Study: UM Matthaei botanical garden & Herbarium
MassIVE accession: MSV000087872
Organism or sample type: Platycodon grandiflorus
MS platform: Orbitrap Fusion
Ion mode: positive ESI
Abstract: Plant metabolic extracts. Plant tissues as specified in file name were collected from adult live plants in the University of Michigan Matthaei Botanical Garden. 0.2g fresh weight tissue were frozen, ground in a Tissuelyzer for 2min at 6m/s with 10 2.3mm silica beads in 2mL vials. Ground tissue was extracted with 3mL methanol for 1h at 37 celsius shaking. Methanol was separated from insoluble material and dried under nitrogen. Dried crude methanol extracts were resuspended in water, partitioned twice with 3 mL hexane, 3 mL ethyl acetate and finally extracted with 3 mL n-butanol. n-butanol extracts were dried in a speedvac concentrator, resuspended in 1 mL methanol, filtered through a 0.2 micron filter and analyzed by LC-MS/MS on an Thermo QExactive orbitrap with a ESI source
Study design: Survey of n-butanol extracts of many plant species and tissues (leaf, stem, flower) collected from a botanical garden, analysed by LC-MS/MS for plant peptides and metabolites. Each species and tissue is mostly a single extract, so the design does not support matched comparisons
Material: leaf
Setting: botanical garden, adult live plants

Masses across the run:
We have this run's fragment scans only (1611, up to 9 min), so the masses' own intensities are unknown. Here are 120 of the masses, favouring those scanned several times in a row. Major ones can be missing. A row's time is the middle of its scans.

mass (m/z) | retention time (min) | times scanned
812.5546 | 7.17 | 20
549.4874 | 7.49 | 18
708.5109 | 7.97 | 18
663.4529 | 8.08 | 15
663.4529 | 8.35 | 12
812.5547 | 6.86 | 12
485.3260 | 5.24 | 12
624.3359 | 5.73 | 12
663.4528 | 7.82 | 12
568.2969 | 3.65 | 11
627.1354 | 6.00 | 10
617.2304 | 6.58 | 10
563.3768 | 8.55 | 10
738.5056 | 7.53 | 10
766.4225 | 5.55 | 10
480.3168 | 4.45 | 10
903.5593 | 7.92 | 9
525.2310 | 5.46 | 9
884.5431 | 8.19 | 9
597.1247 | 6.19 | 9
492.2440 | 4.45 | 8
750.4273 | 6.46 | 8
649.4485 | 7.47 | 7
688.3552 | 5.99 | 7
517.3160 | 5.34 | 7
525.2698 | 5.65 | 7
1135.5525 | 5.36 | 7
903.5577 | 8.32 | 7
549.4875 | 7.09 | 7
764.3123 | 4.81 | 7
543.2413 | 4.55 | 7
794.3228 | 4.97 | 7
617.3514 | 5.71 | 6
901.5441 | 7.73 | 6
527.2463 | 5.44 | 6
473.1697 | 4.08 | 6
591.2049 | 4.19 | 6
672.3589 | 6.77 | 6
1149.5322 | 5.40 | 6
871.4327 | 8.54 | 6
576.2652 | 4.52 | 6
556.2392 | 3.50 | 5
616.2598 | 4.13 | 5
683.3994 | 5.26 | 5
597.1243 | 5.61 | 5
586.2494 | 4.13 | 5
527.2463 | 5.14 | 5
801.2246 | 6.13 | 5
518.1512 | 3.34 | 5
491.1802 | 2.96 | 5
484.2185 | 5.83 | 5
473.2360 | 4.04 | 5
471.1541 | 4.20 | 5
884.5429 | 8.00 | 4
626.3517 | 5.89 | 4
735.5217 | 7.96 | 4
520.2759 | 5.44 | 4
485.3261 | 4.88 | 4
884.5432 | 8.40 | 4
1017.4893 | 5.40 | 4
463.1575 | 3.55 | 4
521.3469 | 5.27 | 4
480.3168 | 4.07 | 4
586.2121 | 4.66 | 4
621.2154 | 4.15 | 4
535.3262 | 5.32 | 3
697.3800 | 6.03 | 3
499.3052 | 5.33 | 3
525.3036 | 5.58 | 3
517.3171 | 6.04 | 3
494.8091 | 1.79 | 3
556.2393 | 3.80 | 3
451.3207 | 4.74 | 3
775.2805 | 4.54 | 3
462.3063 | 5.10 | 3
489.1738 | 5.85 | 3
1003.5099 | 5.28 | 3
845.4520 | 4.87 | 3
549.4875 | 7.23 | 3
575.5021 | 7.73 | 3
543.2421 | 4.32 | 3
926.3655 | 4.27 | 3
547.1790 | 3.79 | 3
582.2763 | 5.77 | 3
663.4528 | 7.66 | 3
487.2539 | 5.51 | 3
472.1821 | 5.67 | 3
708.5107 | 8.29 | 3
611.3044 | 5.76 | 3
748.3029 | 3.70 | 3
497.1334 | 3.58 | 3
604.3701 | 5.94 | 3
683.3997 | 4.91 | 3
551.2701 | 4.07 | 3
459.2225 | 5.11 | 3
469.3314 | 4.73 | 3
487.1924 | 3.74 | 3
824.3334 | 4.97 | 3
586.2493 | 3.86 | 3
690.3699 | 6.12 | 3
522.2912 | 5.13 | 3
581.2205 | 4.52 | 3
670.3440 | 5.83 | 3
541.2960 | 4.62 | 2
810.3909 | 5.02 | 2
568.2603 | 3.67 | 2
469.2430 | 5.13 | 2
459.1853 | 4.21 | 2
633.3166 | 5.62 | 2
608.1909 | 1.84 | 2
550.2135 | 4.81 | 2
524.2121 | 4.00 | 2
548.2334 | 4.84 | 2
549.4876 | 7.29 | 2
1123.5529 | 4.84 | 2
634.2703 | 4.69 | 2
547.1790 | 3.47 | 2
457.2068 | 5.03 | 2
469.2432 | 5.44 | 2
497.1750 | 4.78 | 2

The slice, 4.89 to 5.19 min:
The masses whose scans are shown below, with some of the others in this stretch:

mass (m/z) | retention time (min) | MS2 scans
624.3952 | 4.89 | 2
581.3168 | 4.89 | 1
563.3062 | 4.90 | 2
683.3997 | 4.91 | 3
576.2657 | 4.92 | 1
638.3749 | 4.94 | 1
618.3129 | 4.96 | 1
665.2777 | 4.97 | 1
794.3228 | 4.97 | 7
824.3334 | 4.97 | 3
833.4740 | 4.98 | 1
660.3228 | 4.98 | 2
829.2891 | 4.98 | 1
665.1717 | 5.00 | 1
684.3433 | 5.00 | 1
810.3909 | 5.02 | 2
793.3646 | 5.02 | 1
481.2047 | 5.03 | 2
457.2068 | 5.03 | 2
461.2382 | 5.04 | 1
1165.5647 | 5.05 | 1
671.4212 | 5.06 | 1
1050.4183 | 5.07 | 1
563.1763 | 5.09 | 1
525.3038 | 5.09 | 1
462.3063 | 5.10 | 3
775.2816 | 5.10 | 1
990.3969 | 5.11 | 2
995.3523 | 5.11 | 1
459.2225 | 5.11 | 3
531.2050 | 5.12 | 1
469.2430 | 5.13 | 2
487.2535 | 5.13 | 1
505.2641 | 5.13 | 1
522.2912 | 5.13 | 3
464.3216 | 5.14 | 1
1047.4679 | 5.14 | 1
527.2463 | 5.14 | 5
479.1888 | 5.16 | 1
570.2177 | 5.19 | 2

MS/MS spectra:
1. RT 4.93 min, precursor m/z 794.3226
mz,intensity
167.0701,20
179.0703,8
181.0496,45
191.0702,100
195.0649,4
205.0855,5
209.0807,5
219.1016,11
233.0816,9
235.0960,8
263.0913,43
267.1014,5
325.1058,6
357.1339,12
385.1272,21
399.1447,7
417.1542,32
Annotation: Ion C38H52NO17+, likely [M+NH4]+ of C38H48O17; structure open. Class: Lignan glycosides.
Annotated peaks:
167.0701 C9H11O3+
179.0703 C10H11O3+
181.0496 C9H9O4+
191.0702 C11H11O3+
195.0649 C10H11O4+
205.0855 C12H13O3+
209.0807 C11H13O4+
219.1016 C13H15O3+
233.0816 C13H13O4+
235.0960 C13H15O4+
263.0913 C14H15O5+
267.1014 C17H15O3+
325.1058 C19H17O5+
357.1339 C20H21O6+
385.1272 C21H21O7+
399.1447 C22H23O7+
417.1542 C22H25O8+

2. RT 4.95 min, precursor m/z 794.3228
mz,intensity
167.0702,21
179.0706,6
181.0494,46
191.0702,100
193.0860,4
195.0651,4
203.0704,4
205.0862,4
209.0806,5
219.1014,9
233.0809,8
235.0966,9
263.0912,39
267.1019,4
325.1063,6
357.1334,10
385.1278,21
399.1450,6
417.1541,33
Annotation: Ion C38H52NO17+, likely [M+NH4]+ of C38H48O17; structure open. Class: Lignan glycosides.
Annotated peaks:
167.0702 C9H11O3+
179.0706 C10H11O3+
181.0494 C9H9O4+
191.0702 C11H11O3+
193.0860 C11H13O3+
195.0651 C10H11O4+
203.0704 C12H11O3+
205.0862 C12H13O3+
209.0806 C11H13O4+
219.1014 C13H15O3+
233.0809 C13H13O4+
235.0966 C13H15O4+
263.0912 C14H15O5+
267.1019 C17H15O3+
325.1063 C19H17O5+
357.1334 C20H21O6+
385.1278 C21H21O7+
399.1450 C22H23O7+
417.1541 C22H25O8+

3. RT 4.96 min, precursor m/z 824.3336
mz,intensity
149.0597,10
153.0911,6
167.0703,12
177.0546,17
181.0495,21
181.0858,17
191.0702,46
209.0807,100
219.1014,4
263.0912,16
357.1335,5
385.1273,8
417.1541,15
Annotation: Ion C39H54NO18+, likely [M+NH4]+ of C39H50O18; structure open. Class: Lignan glycosides.
Annotated peaks:
149.0597 C9H9O2+
153.0911 C9H13O2+
167.0703 C9H11O3+
177.0546 C10H9O3+
181.0495 C9H9O4+
181.0858 C10H13O3+
191.0702 C11H11O3+
209.0807 C11H13O4+
219.1014 C13H15O3+
263.0912 C14H15O5+
357.1335 C20H21O6+
385.1273 C21H21O7+
417.1541 C22H25O8+
Structure candidates for C39H50O18 [M+NH4]+, most likely first:
0.09 COc1cc(C2OCC3C(c4cc(OC)c(OC(CO)C(O)c5cc(OC)c(OC6OC(CO)C(O)C(O)C6O)c(OC)c5)c(OC)c4)OCC23)cc(OC)c1O
0.07 COc1cc(C(O)C(CO)Oc2c(OC)cc(C3OCC4C(c5cc(OC)c(OC6OC(CO)C(O)C(O)C6O)c(OC)c5)OCC34)cc2OC)cc(OC)c1O
0.84 none of these

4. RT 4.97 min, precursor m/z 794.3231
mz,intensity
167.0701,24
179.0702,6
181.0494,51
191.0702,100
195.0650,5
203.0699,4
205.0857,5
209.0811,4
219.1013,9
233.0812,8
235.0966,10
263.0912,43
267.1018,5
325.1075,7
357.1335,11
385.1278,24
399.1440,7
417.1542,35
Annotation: Ion C38H52NO17+, likely [M+NH4]+ of C38H48O17; structure open. Class: Lignan glycosides.
Annotated peaks:
167.0701 C9H11O3+
179.0702 C10H11O3+
181.0494 C9H9O4+
191.0702 C11H11O3+
195.0650 C10H11O4+
203.0699 C12H11O3+
205.0857 C12H13O3+
209.0811 C11H13O4+
219.1013 C13H15O3+
233.0812 C13H13O4+
235.0966 C13H15O4+
263.0912 C14H15O5+
267.1018 C17H15O3+
325.1075 C19H17O5+
357.1335 C20H21O6+
385.1278 C21H21O7+
399.1440 C22H23O7+
417.1542 C22H25O8+

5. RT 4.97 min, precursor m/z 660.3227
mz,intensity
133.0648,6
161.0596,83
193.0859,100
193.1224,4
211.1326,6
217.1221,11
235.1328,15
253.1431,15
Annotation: Tentative formulas, best first: C31H50NO14+, score 0.67. Top candidate: [M+NH4]+ of C31H46O14. Assuming C31H50NO14+: assigned ions: 253.1431 C14H21O4+, 235.1328 C14H19O3+, 217.1221 C14H17O2+, 211.1326 C12H19O3+, 193.1224 C12H17O2+, 193.0859 C11H13O3+, 161.0596 C10H9O2+, 133.0648 C9H9O+. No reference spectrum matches.

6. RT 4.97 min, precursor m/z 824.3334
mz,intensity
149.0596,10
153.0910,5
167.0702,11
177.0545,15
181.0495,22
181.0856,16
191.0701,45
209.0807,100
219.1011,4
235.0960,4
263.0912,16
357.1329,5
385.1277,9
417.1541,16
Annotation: Ion C39H54NO18+, likely [M+NH4]+ of C39H50O18; structure open. Class: Lignan glycosides.
Annotated peaks:
149.0596 C9H9O2+
153.0910 C9H13O2+
167.0702 C9H11O3+
177.0545 C10H9O3+
181.0495 C9H9O4+
181.0856 C10H13O3+
191.0701 C11H11O3+
209.0807 C11H13O4+
219.1011 C13H15O3+
235.0960 C13H15O4+
263.0912 C14H15O5+
357.1329 C20H21O6+
385.1277 C21H21O7+
417.1541 C22H25O8+
Structure candidates for C39H50O18 [M+NH4]+, most likely first:
0.09 COc1cc(C2OCC3C(c4cc(OC)c(OC(CO)C(O)c5cc(OC)c(OC6OC(CO)C(O)C(O)C6O)c(OC)c5)c(OC)c4)OCC23)cc(OC)c1O
0.07 COc1cc(C(O)C(CO)Oc2c(OC)cc(C3OCC4C(c5cc(OC)c(OC6OC(CO)C(O)C(O)C6O)c(OC)c5)OCC34)cc2OC)cc(OC)c1O
0.84 none of these

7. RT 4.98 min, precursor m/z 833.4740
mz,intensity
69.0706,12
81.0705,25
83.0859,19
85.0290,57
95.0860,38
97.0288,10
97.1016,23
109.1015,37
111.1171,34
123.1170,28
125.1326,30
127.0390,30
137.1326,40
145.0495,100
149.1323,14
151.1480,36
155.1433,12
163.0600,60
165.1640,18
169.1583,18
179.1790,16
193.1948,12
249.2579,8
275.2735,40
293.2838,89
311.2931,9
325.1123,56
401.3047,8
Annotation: Ion C38H73O19+, likely [M+H]+ of C38H72O19; structure open. A better scan would help confirm this.
Annotated peaks:
69.0706 C5H9+
81.0705 C6H9+
83.0859 C6H11+
85.0290 C4H5O2+
95.0860 C7H11+
97.0288 C5H5O2+
97.1016 C7H13+
109.1015 C8H13+
111.1171 C8H15+
123.1170 C9H15+
125.1326 C9H17+
127.0390 C6H7O3+
137.1326 C10H17+
145.0495 C6H9O4+
149.1323 C11H17+
151.1480 C11H19+
155.1433 C10H19O+
163.0600 C6H11O5+
165.1640 C12H21+
169.1583 C11H21O+
179.1790 C13H23+
193.1948 C14H25+
249.2579 C18H33+
275.2735 C20H35+
293.2838 C20H37O+
311.2931 C20H39O2+
325.1123 C12H21O10+
401.3047 C26H41O3+

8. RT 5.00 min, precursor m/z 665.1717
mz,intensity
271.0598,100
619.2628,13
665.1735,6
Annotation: Tentative composition C30H33O17+.
Annotated peaks:
271.0598 C15H11O5+
665.1735 precursor
Structure candidates, most likely first:
0.08 COC(=O)CC(=O)OCC1OC(Oc2cc3c(O)cc(O)cc3[o+]c2-c2ccc(O)cc2)C(OC2OCC(O)C(O)C2O)C(O)C1O as [M]+
0.04 Apigenin 7-(6''-malonylneohesperidoside), CC1OC(OC2C(Oc3cc(O)c4c(=O)cc(-c5ccc(O)cc5)oc4c3)OC(COC(=O)CC(=O)O)C(O)C2O)C(O)C(O)C1O as [M+H]+
0.88 none of these

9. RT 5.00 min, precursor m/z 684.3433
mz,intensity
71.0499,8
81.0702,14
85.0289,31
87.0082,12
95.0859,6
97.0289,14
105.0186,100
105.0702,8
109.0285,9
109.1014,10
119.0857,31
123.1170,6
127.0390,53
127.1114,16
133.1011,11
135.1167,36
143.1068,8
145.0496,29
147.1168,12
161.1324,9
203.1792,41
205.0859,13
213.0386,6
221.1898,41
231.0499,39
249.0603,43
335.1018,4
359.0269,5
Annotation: Ion C30H54NO16+, likely [M+NH4]+ of C30H50O16; structure open.
Annotated peaks:
71.0499 C4H7O+
81.0702 C6H9+
85.0289 C4H5O2+
87.0082 C3H3O3+
95.0859 C7H11+
97.0289 C5H5O2+
105.0186 C3H5O4+
105.0702 C8H9+
109.0285 C6H5O2+
109.1014 C8H13+
119.0857 C9H11+
123.1170 C9H15+
127.0390 C6H7O3+
127.1114 C8H15O+
133.1011 C10H13+
135.1167 C10H15+
143.1068 C8H15O2+
145.0496 C6H9O4+
147.1168 C11H15+
161.1324 C12H17+
203.1792 C15H23+
205.0859 C12H13O3+
213.0386 C9H9O6+
221.1898 C15H25O+
231.0499 C9H11O7+
249.0603 C9H13O8+

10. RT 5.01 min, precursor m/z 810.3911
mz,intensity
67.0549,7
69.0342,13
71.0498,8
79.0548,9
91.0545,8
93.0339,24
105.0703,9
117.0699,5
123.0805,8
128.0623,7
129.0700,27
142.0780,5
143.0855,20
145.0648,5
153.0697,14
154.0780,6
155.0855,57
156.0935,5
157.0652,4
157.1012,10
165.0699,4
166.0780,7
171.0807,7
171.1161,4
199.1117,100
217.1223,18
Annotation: Tentative composition C40H60NO16+. This ion alone may not settle the call.
Annotated peaks:
67.0549 C5H7+
69.0342 C4H5O+
71.0498 C4H7O+
79.0548 C6H7+
91.0545 C7H7+
93.0339 C6H5O+
105.0703 C8H9+
117.0699 C9H9+
123.0805 C8H11O+
129.0700 C10H9+
143.0855 C11H11+
145.0648 C10H9O+
153.0697 C12H9+
155.0855 C12H11+
157.0652 C11H9O+
157.1012 C12H13+
165.0699 C13H9+
171.0807 C12H11O+
171.1161 C13H15+
199.1117 C14H15O+
217.1223 C14H17O2+

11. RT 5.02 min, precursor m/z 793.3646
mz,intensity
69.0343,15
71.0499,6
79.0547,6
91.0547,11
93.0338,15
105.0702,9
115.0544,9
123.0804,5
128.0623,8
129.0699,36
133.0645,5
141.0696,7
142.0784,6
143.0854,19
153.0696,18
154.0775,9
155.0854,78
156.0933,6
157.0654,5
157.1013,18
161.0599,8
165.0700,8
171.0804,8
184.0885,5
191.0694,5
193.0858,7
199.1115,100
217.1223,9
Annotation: The ion is C40H57O16+. Class: Fatty Acyls.
Annotated peaks:
69.0343 C4H5O+
71.0499 C4H7O+
79.0547 C6H7+
91.0547 C7H7+
93.0338 C6H5O+
105.0702 C8H9+
115.0544 C9H7+
123.0804 C8H11O+
129.0699 C10H9+
133.0645 C9H9O+
141.0696 C11H9+
143.0854 C11H11+
153.0696 C12H9+
155.0854 C12H11+
157.0654 C11H9O+
157.1013 C12H13+
161.0599 C10H9O2+
165.0700 C13H9+
171.0804 C12H11O+
191.0694 C11H11O3+
193.0858 C11H13O3+
199.1115 C14H15O+
217.1223 C14H17O2+
Structure candidates for C20H28O8 [2M+H]+, most likely first:
0.10 Lobetyolin, CC=CC#CC#CC(O)C(C=CCCCO)OC1OC(CO)C(O)C(O)C1O
0.90 none of these

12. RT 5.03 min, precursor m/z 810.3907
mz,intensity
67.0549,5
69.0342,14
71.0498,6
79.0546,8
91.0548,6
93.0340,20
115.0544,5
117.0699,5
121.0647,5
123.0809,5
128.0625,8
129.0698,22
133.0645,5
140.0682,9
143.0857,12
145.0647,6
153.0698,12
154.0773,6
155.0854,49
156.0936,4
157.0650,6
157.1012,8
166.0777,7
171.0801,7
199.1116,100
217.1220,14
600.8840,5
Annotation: The ion is C40H60NO16+. This ion alone may not settle the call.
Annotated peaks:
67.0549 C5H7+
69.0342 C4H5O+
71.0498 C4H7O+
79.0546 C6H7+
91.0548 C7H7+
93.0340 C6H5O+
115.0544 C9H7+
117.0699 C9H9+
121.0647 C8H9O+
123.0809 C8H11O+
129.0698 C10H9+
133.0645 C9H9O+
143.0857 C11H11+
145.0647 C10H9O+
153.0698 C12H9+
155.0854 C12H11+
157.0650 C11H9O+
157.1012 C12H13+
171.0801 C12H11O+
199.1116 C14H15O+
217.1220 C14H17O2+

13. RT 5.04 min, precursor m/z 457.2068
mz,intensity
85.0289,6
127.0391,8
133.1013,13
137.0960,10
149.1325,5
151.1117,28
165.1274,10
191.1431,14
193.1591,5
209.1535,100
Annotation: The ion is C22H33O10+. Class: Fatty Acyls.
Annotated peaks:
85.0289 C4H5O2+
127.0391 C6H7O3+
133.1013 C10H13+
137.0960 C9H13O+
149.1325 C11H17+
151.1117 C10H15O+
165.1274 C11H17O+
191.1431 C13H19O+
193.1591 C13H21O+
209.1535 C13H21O2+

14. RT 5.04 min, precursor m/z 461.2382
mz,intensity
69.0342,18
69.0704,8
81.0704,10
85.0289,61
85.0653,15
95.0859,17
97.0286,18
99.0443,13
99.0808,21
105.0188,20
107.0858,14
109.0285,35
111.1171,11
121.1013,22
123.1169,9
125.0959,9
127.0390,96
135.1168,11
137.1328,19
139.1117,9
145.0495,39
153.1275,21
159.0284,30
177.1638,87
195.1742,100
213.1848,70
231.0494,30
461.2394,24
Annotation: Ion C22H37O10+, likely [M+H]+ of C22H36O10; structure open.
Annotated peaks:
69.0342 C4H5O+
69.0704 C5H9+
81.0704 C6H9+
85.0289 C4H5O2+
85.0653 C5H9O+
95.0859 C7H11+
97.0286 C5H5O2+
99.0443 C5H7O2+
99.0808 C6H11O+
105.0188 C3H5O4+
107.0858 C8H11+
109.0285 C6H5O2+
111.1171 C8H15+
121.1013 C9H13+
123.1169 C9H15+
125.0959 C8H13O+
127.0390 C6H7O3+
135.1168 C10H15+
137.1328 C10H17+
139.1117 C9H15O+
145.0495 C6H9O4+
153.1275 C10H17O+
159.0284 C6H7O5+
177.1638 C13H21+
195.1742 C13H23O+
213.1848 C13H25O2+
231.0494 C9H11O7+
461.2394 precursor

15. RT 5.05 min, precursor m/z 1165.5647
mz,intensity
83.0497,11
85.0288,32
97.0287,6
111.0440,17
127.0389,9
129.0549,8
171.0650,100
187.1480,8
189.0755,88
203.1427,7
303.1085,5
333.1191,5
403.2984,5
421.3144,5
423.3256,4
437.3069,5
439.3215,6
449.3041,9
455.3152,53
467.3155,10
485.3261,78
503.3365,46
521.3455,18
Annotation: The ion is C55H89O26+. Class: Prenol lipids.
Annotated peaks:
83.0497 C5H7O+
85.0288 C4H5O2+
97.0287 C5H5O2+
111.0440 C6H7O2+
127.0389 C6H7O3+
129.0549 C6H9O3+
171.0650 C8H11O4+
187.1480 C14H19+
189.0755 C8H13O5+
203.1427 C14H19O+
303.1085 C13H19O8+
333.1191 C14H21O9+
403.2984 C29H39O+
421.3144 C22H45O7+
423.3256 C29H43O2+
437.3069 C29H41O3+
439.3215 C29H43O3+
449.3041 C30H41O3+
455.3152 C29H43O4+
467.3155 C30H43O4+
485.3261 C30H45O5+
503.3365 C30H47O6+

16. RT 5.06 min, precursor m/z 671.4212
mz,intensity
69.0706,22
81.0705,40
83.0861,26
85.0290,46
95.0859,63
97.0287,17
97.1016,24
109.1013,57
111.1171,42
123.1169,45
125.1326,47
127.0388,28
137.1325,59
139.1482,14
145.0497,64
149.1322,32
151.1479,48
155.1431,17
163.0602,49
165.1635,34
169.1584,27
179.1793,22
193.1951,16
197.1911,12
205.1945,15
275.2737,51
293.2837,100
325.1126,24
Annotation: Ion C32H63O14+, likely [M+H]+ of C32H62O14; structure open.
Annotated peaks:
69.0706 C5H9+
81.0705 C6H9+
83.0861 C6H11+
85.0290 C4H5O2+
95.0859 C7H11+
97.0287 C5H5O2+
97.1016 C7H13+
109.1013 C8H13+
111.1171 C8H15+
123.1169 C9H15+
125.1326 C9H17+
127.0388 C6H7O3+
137.1325 C10H17+
139.1482 C10H19+
145.0497 C6H9O4+
149.1322 C11H17+
151.1479 C11H19+
155.1431 C10H19O+
163.0602 C6H11O5+
165.1635 C12H21+
169.1584 C11H21O+
179.1793 C13H23+
193.1951 C14H25+
197.1911 C13H25O+
205.1945 C15H25+
275.2737 C20H35+
293.2837 C20H37O+
325.1126 C12H21O10+

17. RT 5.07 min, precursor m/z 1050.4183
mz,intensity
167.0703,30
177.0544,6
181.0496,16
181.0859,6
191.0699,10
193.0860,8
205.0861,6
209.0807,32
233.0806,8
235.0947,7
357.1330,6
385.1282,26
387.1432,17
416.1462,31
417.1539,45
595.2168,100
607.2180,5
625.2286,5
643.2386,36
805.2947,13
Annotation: Ion C50H68NO23+, likely [M+NH4]+ of C50H64O23; structure open. Class: Lignan glycosides.
Annotated peaks:
167.0703 C9H11O3+
177.0544 C10H9O3+
181.0496 C9H9O4+
181.0859 C10H13O3+
191.0699 C11H11O3+
193.0860 C11H13O3+
205.0861 C12H13O3+
209.0807 C11H13O4+
233.0806 C13H13O4+
357.1330 C20H21O6+
385.1282 C21H21O7+
387.1432 C21H23O7+
416.1462 C22H24O8+•
417.1539 C22H25O8+
595.2168 C32H35O11+
607.2180 C33H35O11+
625.2286 C33H37O12+
643.2386 C33H39O13+

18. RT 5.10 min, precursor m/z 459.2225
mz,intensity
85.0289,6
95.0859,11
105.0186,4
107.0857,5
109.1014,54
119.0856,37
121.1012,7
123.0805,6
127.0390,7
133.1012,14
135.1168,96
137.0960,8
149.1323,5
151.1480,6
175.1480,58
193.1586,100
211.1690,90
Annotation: Tentatively CC1=CC(=O)CC(C)(C)C1CCC(C)OC1OC(COC(=O)CC(=O)O)C(O)C(O)C1O or a related isomer (C22H34O10, [M+H]+). Class: Fatty Acyls.
Annotated peaks:
85.0289 C4H5O2+
95.0859 C7H11+
105.0186 C3H5O4+
107.0857 C8H11+
109.1014 C8H13+
119.0856 C9H11+
121.1012 C9H13+
123.0805 C8H11O+
127.0390 C6H7O3+
133.1012 C10H13+
135.1168 C10H15+
137.0960 C9H13O+
149.1323 C11H17+
151.1480 C11H19+
175.1480 C13H19+
193.1586 C13H21O+
211.1690 C13H23O2+

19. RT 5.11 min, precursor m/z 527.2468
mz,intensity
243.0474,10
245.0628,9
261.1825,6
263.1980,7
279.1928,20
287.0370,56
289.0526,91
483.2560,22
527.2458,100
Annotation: Ion C24H40NaO11+, likely [M+Na]+ of C24H40O11; structure open.
Annotated peaks:
243.0474 C8H12NaO7+
245.0628 C8H14NaO7+
261.1825 C15H26NaO2+
263.1980 C15H28NaO2+
279.1928 C15H28NaO3+
287.0370 C9H12NaO9+
289.0526 C9H14NaO9+
483.2560 C23H40NaO9+ (loss of CO2)
527.2458 precursor

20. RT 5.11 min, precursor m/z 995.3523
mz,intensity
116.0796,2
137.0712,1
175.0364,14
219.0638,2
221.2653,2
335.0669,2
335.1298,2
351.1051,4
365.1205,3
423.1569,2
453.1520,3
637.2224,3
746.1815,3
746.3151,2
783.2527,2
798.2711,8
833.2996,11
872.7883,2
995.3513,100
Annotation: Ion C48H60NaO21+, likely [M+Na]+ of C48H60O21; structure open. Class: Lignan glycosides.
Annotated peaks:
175.0364 C8H8NaO3+
219.0638 C10H12NaO4+
335.0669 C21H12NaO3+
335.1298 C12H24NaO9+
351.1051 C15H20NaO8+
365.1205 C16H22NaO8+
637.2224 C32H38NaO12+
746.1815 C36H35NaO16+•
783.2527 C39H43O17+
833.2996 C42H50NaO16+
995.3513 precursor
Structure candidates for C48H60O21 [M+Na]+, most likely first:
0.08 COc1cc(C(O)C(CO)Oc2c(OC)cc(C3OCC4C(c5cc(OC)c(OC(CO)C(O)c6ccc(OC7OC(CO)C(O)C(O)C7O)c(OC)c6)c(OC)c5)OCC34)cc2OC)ccc1O (in silico)
0.06 COc1cc(C(O)C(CO)Oc2c(OC)cc(C3CC4OC(c5cc(OC)c(OC(CO)C(O)c6ccc(OC7OC(CO)C(O)C(O)C7O)c(OC)c6)c(OC)c5)CC4O3)cc2OC)ccc1O (in silico)
0.86 none of these

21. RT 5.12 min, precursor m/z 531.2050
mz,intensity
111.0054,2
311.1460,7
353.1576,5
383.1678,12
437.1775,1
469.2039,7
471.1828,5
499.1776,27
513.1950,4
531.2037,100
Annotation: Ion C22H36NaO13+, likely [M+Na]+ of C22H36O13; structure open.
Annotated peaks:
111.0054 C3H4NaO3+
311.1460 C14H24NaO6+
383.1678 C17H28NaO8+
437.1775 C20H30NaO9+ (loss of C2H6O4)
469.2039 C21H34NaO10+ (loss of CH2O3)
471.1828 C20H32NaO11+ (loss of C2H4O2)
499.1776 C21H32NaO12+ (loss of CH4O)
513.1950 C22H34NaO12+ (loss of H2O)
531.2037 precursor

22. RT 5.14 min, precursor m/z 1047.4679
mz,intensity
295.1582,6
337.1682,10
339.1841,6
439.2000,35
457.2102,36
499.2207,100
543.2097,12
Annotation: Tentative composition C47H76NaO24+. This ion alone may not settle the call.

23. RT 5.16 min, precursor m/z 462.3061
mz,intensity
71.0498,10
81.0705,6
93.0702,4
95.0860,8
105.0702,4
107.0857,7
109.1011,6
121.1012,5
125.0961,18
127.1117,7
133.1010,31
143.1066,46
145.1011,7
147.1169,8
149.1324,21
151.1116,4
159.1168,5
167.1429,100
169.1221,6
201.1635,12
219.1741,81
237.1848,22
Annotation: Ion C23H44NO8+, likely [M+NH4]+ of C23H40O8; structure open.
Annotated peaks:
71.0498 C4H7O+
81.0705 C6H9+
93.0702 C7H9+
95.0860 C7H11+
105.0702 C8H9+
107.0857 C8H11+
109.1011 C8H13+
121.1012 C9H13+
125.0961 C8H13O+
127.1117 C8H15O+
133.1010 C10H13+
143.1066 C8H15O2+
145.1011 C11H13+
147.1169 C11H15+
149.1324 C11H17+
151.1116 C10H15O+
159.1168 C12H15+
167.1429 C11H19O+
169.1221 C10H17O2+
201.1635 C15H21+
219.1741 C15H23O+
237.1848 C15H25O2+

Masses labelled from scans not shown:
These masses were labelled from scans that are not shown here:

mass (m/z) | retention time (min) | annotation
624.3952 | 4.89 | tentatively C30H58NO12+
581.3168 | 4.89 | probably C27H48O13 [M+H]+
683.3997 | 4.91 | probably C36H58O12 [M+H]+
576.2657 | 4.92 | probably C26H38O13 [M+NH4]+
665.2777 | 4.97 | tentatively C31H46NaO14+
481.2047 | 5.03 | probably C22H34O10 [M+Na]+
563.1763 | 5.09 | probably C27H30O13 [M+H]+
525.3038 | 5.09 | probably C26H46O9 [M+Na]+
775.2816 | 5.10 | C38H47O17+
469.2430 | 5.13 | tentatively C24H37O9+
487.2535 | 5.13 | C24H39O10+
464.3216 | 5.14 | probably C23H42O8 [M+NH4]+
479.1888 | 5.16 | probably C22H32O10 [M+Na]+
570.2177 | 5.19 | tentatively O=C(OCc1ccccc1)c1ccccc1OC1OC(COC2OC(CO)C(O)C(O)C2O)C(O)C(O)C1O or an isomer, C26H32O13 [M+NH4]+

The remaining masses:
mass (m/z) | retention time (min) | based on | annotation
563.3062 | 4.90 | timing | probably [M+H-H2O]+ of the molecule that gives 581.3168 (C27H48O13)
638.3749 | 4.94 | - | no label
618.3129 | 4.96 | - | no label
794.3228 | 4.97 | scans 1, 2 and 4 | probably C38H48O17 [M+NH4]+
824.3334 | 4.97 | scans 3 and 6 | probably C39H50O18 [M+NH4]+
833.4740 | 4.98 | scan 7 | probably C38H72O19 [M+H]+
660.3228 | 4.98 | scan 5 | no label
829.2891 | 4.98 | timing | probably [M+Na]+ of the molecule that gives 824.3334 (C39H50O18)
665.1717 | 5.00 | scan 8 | tentatively C30H33O17+
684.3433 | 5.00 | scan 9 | probably C30H50O16 [M+NH4]+
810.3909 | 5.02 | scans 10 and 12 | tentatively C40H60NO16+
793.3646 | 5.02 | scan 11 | C40H57O16+
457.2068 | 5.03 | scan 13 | C22H33O10+
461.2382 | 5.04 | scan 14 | probably C22H36O10 [M+H]+
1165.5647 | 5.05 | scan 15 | C55H89O26+
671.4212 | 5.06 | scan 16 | probably C32H62O14 [M+H]+
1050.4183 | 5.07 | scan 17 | probably C50H64O23 [M+NH4]+
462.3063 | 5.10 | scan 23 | probably C23H40O8 [M+NH4]+
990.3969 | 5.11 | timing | probably [M+NH4]+ of the molecule that gives 995.3523 (C48H60O21)
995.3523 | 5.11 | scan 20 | probably C48H60O21 [M+Na]+
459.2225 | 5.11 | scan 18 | tentatively CC1=CC(=O)CC(C)(C)C1CCC(C)OC1OC(COC(=O)CC(=O)O)C(O)C(O)C1O or an isomer, C22H34O10 [M+H]+
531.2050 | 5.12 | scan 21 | probably C22H36O13 [M+Na]+
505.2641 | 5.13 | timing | probably [M+H]+ of the molecule that gives 527.2463 (C24H40O11)
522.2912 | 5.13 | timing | probably [M+NH4]+ of the molecule that gives 527.2463 (C24H40O11)
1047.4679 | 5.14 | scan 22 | tentatively C47H76NaO24+
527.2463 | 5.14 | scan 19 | probably C24H40O11 [M+Na]+

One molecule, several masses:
- At 4.89 min, 2 masses probably come from one molecule, C27H48O13: 581.3168 [M+H]+ and 563.3062 [M+H-H2O]+.
- At 4.97 min, 2 masses probably come from one molecule, C39H50O18: 824.3334 [M+NH4]+ and 829.2891 [M+Na]+.
- At 5.11 min, 2 masses probably come from one molecule, C48H60O21: 995.3523 [M+Na]+ and 990.3969 [M+NH4]+.
- At 5.14 min, 3 masses probably come from one molecule, C24H40O11: 527.2463 [M+Na]+, 505.2641 [M+H]+ and 522.2912 [M+NH4]+.